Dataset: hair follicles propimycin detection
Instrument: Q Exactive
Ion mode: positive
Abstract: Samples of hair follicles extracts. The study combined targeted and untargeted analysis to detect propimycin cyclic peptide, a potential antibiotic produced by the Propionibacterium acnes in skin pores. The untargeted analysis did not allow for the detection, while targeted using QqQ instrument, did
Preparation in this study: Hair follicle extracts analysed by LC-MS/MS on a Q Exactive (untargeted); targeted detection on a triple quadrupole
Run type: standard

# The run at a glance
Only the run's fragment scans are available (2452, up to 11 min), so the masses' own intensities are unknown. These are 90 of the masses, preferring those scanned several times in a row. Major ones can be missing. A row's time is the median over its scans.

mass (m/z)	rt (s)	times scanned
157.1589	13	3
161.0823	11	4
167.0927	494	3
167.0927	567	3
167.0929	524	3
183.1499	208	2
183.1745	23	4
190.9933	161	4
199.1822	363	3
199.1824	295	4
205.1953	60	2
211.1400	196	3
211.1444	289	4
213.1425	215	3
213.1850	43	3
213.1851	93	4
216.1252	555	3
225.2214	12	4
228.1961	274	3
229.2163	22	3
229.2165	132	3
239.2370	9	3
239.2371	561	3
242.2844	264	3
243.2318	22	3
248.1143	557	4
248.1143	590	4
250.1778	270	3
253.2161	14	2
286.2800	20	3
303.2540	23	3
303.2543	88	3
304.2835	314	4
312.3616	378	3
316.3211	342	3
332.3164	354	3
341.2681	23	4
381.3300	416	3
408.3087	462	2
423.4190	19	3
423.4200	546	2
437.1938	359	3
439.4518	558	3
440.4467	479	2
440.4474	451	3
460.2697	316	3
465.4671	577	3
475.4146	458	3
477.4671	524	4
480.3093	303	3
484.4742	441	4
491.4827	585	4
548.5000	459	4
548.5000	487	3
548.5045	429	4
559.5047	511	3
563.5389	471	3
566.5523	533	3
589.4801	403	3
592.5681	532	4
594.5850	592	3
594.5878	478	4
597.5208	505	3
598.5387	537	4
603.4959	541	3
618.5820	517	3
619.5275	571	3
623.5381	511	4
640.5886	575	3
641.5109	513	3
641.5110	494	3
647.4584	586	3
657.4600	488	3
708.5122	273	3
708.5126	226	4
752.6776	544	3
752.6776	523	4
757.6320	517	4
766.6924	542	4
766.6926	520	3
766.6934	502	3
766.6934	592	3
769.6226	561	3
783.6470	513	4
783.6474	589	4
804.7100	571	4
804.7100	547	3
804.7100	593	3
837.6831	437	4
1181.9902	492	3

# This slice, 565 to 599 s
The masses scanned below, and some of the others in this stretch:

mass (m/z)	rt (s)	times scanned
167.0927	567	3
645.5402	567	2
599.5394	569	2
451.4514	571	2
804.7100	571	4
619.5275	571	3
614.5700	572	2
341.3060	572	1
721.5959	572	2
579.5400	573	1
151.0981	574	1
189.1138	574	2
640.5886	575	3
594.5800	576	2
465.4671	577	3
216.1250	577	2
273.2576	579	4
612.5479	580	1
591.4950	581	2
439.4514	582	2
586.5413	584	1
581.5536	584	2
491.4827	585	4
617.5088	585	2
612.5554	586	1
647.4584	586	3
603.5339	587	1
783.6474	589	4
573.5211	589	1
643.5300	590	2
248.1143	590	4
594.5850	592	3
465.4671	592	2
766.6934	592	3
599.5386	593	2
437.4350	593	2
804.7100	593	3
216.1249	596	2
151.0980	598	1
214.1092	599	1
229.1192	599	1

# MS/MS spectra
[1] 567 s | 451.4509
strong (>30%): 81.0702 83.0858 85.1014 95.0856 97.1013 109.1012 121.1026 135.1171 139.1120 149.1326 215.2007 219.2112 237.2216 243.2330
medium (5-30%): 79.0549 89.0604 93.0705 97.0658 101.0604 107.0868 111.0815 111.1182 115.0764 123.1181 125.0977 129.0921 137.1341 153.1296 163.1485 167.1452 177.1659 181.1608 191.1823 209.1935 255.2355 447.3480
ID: Best ion formula, uncertain: C30H59O2+. (p = 0.62).
Peak assignments: 243.2330 C15H31O2+; 237.2216 C16H29O+; 219.2112 C16H27+; 215.2007 C13H27O2+; 163.1485 C12H19+; 139.1120 C9H15O+; 129.0921 C7H13O2+; 115.0764 C6H11O2+; 111.0815 C7H11O+; 109.1012 C8H13+; 101.0604 C5H9O2+; 97.1013 C7H13+; 97.0658 C6H9O+; 95.0856 C7H11+; 93.0705 C7H9+; 85.1014 C6H13+; 83.0858 C6H11+; 81.0702 C6H9+; 79.0549 C6H7+

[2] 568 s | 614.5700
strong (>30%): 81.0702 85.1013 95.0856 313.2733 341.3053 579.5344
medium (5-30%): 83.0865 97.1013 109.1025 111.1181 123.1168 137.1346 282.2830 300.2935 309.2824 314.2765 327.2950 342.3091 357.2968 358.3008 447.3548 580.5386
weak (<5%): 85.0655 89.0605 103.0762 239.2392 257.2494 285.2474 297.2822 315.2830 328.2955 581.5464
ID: The fragments point to diacylglycerol: DG 16:0_18:0, C37H72O5, [M+NH4]+.
Peak assignments: 579.5344 C37H71O4+; 341.3053 C21H41O3+; 313.2733 C19H37O3+; 97.1013 C7H13+; 95.0856 C7H11+; 85.1013 C6H13+; 83.0865 C6H11+; 81.0702 C6H9+

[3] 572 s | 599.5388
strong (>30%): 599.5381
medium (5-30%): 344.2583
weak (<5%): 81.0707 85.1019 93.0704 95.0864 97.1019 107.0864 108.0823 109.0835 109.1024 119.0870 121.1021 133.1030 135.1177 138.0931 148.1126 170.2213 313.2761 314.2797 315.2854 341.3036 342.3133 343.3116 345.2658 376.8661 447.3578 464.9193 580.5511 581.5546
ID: Low-mass fragments fit 148.1126 C10H14N+, 97.1019 C7H13+, 93.0704 C7H9+, 85.1019 C6H13+, 81.0707 C6H9+. No confident formula. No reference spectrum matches.

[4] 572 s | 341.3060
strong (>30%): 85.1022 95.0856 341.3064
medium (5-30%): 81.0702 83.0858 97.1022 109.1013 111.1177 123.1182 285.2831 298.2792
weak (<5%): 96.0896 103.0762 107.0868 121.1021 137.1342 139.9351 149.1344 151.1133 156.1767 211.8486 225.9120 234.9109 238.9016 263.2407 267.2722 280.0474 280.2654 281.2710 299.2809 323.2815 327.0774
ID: Ion formula C21H41O3+; adduct and structure open. May be an in-source fragment. (p = 0.92).
Peak assignments: 341.3064 C21H41O3+ (precursor); 111.1177 C8H15+; 109.1013 C8H13+; 103.0762 C5H11O2+; 97.1022 C7H13+; 95.0856 C7H11+; 85.1022 C6H13+; 83.0858 C6H11+; 81.0702 C6H9+

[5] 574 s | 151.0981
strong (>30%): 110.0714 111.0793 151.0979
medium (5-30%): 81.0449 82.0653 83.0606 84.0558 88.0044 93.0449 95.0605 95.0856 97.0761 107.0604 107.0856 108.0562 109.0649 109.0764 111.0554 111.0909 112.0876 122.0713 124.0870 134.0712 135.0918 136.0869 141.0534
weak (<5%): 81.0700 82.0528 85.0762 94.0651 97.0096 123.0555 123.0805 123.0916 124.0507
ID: Ion formula C7H11N4+; adduct and structure open. (p = 0.99).
Peak assignments: 151.0979 C7H11N4+ (precursor); 134.0712 C7H8N3+; 124.0870 C6H10N3+; 122.0713 C6H8N3+; 112.0876 C5H10N3+; 111.0909 C6H11N2+; 110.0714 C5H8N3+; 109.0764 C6H9N2+; 108.0562 C5H6N3+; 107.0604 C6H7N2+; 97.0761 C5H9N2+; 95.0605 C5H7N2+; 93.0449 C5H5N2+; 84.0558 C3H6N3+; 83.0606 C4H7N2+; 82.0653 C5H8N+; 81.0449 C4H5N2+

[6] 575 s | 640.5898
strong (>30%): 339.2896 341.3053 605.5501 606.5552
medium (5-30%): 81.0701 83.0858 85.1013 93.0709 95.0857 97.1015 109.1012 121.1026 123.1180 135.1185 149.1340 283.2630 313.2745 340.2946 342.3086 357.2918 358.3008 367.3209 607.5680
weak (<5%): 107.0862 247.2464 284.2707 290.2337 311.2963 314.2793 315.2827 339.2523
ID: DG 18:0_18:1, C39H74O5, [M+NH4]+; diacylglycerol by its class-specific fragments.
Peak assignments: 605.5501 C39H73O4+; 367.3209 C23H43O3+; 341.3053 C21H41O3+; 339.2896 C21H39O3+; 339.2523 C20H35O4+; 313.2745 C19H37O3+; 283.2630 C18H35O2+; 109.1012 C8H13+; 107.0862 C8H11+; 97.1015 C7H13+; 95.0857 C7H11+; 93.0709 C7H9+; 85.1013 C6H13+; 83.0858 C6H11+; 81.0701 C6H9+

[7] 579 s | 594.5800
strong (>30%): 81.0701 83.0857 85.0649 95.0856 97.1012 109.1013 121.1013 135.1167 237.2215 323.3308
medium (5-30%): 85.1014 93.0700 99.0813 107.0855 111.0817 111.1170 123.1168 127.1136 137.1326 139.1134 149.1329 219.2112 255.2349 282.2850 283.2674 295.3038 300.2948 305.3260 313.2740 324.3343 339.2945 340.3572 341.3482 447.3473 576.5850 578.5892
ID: Best ion formula, uncertain: C38H76NO3+. This scan alone may not settle the call. (p = 0.71).
Peak assignments: 340.3572 C22H46NO+; 323.3308 C22H43O+; 313.2740 C19H37O3+; 237.2215 C16H29O+; 219.2112 C16H27+; 137.1326 C10H17+; 111.1170 C8H15+; 109.1013 C8H13+; 107.0855 C8H11+; 99.0813 C6H11O+; 97.1012 C7H13+; 95.0856 C7H11+; 93.0700 C7H9+; 85.1014 C6H13+; 85.0649 C5H9O+; 83.0857 C6H11+; 81.0701 C6H9+

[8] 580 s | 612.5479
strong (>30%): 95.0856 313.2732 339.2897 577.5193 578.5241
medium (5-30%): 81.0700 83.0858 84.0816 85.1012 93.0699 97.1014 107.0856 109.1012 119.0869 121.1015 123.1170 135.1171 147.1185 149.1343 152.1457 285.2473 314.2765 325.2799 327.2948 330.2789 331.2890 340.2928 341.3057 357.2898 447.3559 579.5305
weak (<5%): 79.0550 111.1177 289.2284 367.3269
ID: Low-mass fragments fit 109.1012 C8H13+, 107.0856 C8H11+, 97.1014 C7H13+, 95.0856 C7H11+, 93.0699 C7H9+, 85.1012 C6H13+, 83.0858 C6H11+, 81.0700 C6H9+. No confident formula. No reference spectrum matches.

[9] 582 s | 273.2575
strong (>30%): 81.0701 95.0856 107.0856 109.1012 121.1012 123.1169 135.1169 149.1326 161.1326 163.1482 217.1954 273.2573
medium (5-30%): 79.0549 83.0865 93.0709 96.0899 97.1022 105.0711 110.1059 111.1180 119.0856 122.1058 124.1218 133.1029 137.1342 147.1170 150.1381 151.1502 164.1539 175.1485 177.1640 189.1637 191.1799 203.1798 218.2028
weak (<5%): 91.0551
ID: Ion formula C20H33+; adduct and structure open. (p = 1.00).
Peak assignments: 273.2573 C20H33+ (precursor); 218.2028 C16H26+•; 217.1954 C16H25+; 203.1798 C15H23+; 191.1799 C14H23+; 189.1637 C14H21+; 177.1640 C13H21+; 175.1485 C13H19+; 163.1482 C12H19+; 161.1326 C12H17+; 147.1170 C11H15+; 119.0856 C9H11+; 109.1012 C8H13+; 107.0856 C8H11+; 97.1022 C7H13+; 95.0856 C7H11+; 93.0709 C7H9+; 91.0551 C7H7+; 83.0865 C6H11+; 81.0701 C6H9+; 79.0549 C6H7+

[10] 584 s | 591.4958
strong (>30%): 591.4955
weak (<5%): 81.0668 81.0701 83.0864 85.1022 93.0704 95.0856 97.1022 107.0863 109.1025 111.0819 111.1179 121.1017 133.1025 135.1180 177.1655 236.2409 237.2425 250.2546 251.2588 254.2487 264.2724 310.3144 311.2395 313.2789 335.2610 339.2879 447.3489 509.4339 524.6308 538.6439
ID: Best ion formula, uncertain: C35H68NaO5+.

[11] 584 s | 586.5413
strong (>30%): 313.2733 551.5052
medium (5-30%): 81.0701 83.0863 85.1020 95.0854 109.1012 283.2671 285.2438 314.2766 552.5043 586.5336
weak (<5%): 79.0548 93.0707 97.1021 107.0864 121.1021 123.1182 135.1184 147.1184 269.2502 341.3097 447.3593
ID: Lipid: DG 16:0_16:0 (C35H68O5, [M+NH4]+).
Peak assignments: 551.5052 C35H67O4+; 313.2733 C19H37O3+; 285.2438 C17H33O3+; 109.1012 C8H13+; 107.0864 C8H11+; 97.1021 C7H13+; 95.0854 C7H11+; 93.0707 C7H9+; 85.1020 C6H13+; 83.0863 C6H11+; 81.0701 C6H9+

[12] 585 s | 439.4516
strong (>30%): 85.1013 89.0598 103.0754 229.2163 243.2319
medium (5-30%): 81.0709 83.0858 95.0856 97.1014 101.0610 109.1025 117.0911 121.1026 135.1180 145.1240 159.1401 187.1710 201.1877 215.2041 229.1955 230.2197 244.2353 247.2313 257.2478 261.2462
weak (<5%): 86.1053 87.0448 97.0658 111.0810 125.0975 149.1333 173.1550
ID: Ion C29H59O2+, likely [M+H]+ of C29H58O2; structure open. (p = 0.96).
Peak assignments: 257.2478 C16H33O2+; 243.2319 C15H31O2+; 229.2163 C14H29O2+; 117.0911 C6H13O2+; 103.0754 C5H11O2+; 97.1014 C7H13+; 95.0856 C7H11+; 85.1013 C6H13+; 83.0858 C6H11+; 81.0709 C6H9+
Possible structures for C29H58O2 [M+H]+ (probability): CCCCCCCCCCCCCCOC(=O)CCCCCCCCCCC(C)CC (in silico): 0.10; tetradecyl pentadecanoate, CCCCCCCCCCCCCCOC(=O)CCCCCCCCCCCCCC: 0.06; not listed: 0.84

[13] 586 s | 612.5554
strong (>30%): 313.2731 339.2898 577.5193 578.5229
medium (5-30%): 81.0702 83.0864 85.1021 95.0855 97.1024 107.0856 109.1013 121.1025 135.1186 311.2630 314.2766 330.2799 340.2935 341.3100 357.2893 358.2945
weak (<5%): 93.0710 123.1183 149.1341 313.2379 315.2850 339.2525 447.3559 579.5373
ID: Fragments are those of a diacylglycerol. Mass fits DG 16:0_18:1, C37H70O5, as [M+NH4]+.
Peak assignments: 577.5193 C37H69O4+; 358.2945 C20H40NO4+; 339.2898 C21H39O3+; 330.2799 C22H36NO+; 313.2731 C19H37O3+; 313.2379 C18H33O4+; 109.1013 C8H13+; 107.0856 C8H11+; 95.0855 C7H11+; 93.0710 C7H9+; 85.1021 C6H13+; 83.0864 C6H11+; 81.0702 C6H9+

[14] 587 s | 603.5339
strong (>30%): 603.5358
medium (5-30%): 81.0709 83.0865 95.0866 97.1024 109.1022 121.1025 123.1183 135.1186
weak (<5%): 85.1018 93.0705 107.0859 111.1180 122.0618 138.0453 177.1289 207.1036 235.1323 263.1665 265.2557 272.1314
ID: Low-mass fragments fit 107.0859 C8H11+, 93.0705 C7H9+, 85.1018 C6H13+. No confident formula. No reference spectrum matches.

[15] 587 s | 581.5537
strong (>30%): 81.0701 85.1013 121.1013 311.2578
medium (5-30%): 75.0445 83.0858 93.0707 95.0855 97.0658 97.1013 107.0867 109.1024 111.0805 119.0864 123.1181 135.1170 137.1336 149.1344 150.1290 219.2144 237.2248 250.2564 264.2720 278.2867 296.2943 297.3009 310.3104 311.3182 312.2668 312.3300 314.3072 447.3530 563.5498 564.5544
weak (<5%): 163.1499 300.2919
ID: Low-mass fragments fit 111.0805 C7H11O+, 97.1013 C7H13+, 95.0855 C7H11+, 85.1013 C6H13+, 83.0858 C6H11+, 81.0701 C6H9+, 75.0445 C3H7O2+. No confident formula. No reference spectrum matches.

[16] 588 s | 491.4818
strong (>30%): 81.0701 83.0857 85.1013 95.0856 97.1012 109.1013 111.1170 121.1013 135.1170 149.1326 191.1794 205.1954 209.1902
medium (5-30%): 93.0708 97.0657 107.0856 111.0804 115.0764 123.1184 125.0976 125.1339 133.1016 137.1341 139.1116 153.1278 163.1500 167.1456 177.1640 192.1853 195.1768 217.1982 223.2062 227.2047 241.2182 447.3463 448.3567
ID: Ranked ion formulas (unconfirmed): C33H63O2+, score 0.78. Assuming C33H63O2+: peaks explained: 223.2062 C15H27O+, 209.1902 C14H25O+, 205.1954 C15H25+, 191.1794 C14H23+, 177.1640 C13H21+, 153.1278 C10H17O+, 139.1116 C9H15O+, 133.1016 C10H13+, 115.0764 C6H11O2+, 111.1170 C8H15+, 111.0804 C7H11O+, 109.1013 C8H13+, 107.0856 C8H11+, 97.1012 C7H13+, 97.0657 C6H9O+, 95.0856 C7H11+, 93.0708 C7H9+, 85.1013 C6H13+, 83.0857 C6H11+, 81.0701 C6H9+. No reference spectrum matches.

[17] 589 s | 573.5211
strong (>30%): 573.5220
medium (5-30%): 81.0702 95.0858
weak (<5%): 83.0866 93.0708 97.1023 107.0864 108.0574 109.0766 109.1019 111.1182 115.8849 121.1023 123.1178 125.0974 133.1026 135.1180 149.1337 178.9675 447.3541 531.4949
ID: Low-mass fragments fit 109.1019 C8H13+, 109.0766 C6H9N2+, 95.0858 C7H11+, 81.0702 C6H9+. No confident formula. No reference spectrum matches.

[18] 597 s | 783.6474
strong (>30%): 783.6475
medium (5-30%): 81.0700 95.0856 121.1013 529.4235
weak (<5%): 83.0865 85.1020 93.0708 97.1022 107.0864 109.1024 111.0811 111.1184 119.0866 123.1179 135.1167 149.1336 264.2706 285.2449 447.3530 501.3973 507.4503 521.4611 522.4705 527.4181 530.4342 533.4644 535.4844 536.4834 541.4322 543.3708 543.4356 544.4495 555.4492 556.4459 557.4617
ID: Best ion formula, uncertain: C48H88NaO6+.
Peak assignments: 783.6475 C48H88NaO6+ (precursor); 556.4459 C34H61NaO4+•; 544.4495 C35H60O4+•; 535.4844 C36H64NaO+; 530.4342 C34H58O4+•; 119.0866 C9H11+; 111.0811 C7H11O+; 107.0864 C8H11+; 97.1022 C7H13+; 95.0856 C7H11+; 93.0708 C7H9+; 85.1020 C6H13+; 83.0865 C6H11+; 81.0700 C6H9+

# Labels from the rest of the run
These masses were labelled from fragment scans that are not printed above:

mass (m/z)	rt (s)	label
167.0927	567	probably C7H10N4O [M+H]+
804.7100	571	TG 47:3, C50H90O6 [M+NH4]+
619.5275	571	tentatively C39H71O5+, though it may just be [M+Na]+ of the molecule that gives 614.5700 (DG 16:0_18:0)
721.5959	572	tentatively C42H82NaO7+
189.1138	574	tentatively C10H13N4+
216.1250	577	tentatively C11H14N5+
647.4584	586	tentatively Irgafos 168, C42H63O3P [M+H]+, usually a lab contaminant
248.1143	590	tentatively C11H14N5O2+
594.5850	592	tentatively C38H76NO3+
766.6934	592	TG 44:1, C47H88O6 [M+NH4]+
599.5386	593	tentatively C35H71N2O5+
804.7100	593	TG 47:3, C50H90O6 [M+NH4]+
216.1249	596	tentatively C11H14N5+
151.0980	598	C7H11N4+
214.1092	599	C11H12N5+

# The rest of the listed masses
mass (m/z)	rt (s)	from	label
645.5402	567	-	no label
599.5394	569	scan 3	no label
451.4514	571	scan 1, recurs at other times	tentatively C30H59O2+ (perhaps background, or a peak's tail)
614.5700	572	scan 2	DG 16:0_18:0, C37H72O5 [M+NH4]+
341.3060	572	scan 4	probably C21H41O3+
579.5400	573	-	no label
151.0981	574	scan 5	C7H11N4+
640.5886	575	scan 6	DG 18:0_18:1, C39H74O5 [M+NH4]+
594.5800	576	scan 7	tentatively C38H76NO3+
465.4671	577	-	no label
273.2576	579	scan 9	C20H33+
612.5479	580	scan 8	no label
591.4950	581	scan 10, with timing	probably [M+Na]+ of the molecule that gives 586.5413 (DG 16:0_16:0)
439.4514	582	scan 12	probably C29H58O2 [M+H]+
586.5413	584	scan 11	DG 16:0_16:0, C35H68O5 [M+NH4]+
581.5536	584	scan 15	no label
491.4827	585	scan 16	no label
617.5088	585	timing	probably [M+Na]+ of the molecule that gives 612.5554 (DG 16:0_18:1)
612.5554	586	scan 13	DG 16:0_18:1, C37H70O5 [M+NH4]+
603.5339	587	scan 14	no label
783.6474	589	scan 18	tentatively C48H88NaO6+
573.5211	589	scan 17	no label
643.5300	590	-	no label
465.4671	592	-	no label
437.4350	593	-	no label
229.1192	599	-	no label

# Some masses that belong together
- At 584 s, 2 masses probably come from one molecule, DG 16:0_16:0 (C35H68O5): 586.5413 [M+NH4]+ and 591.4950 [M+Na]+.
- At 586 s, 2 masses probably come from one molecule, DG 16:0_18:1 (C37H70O5): 612.5554 [M+NH4]+ and 617.5088 [M+Na]+.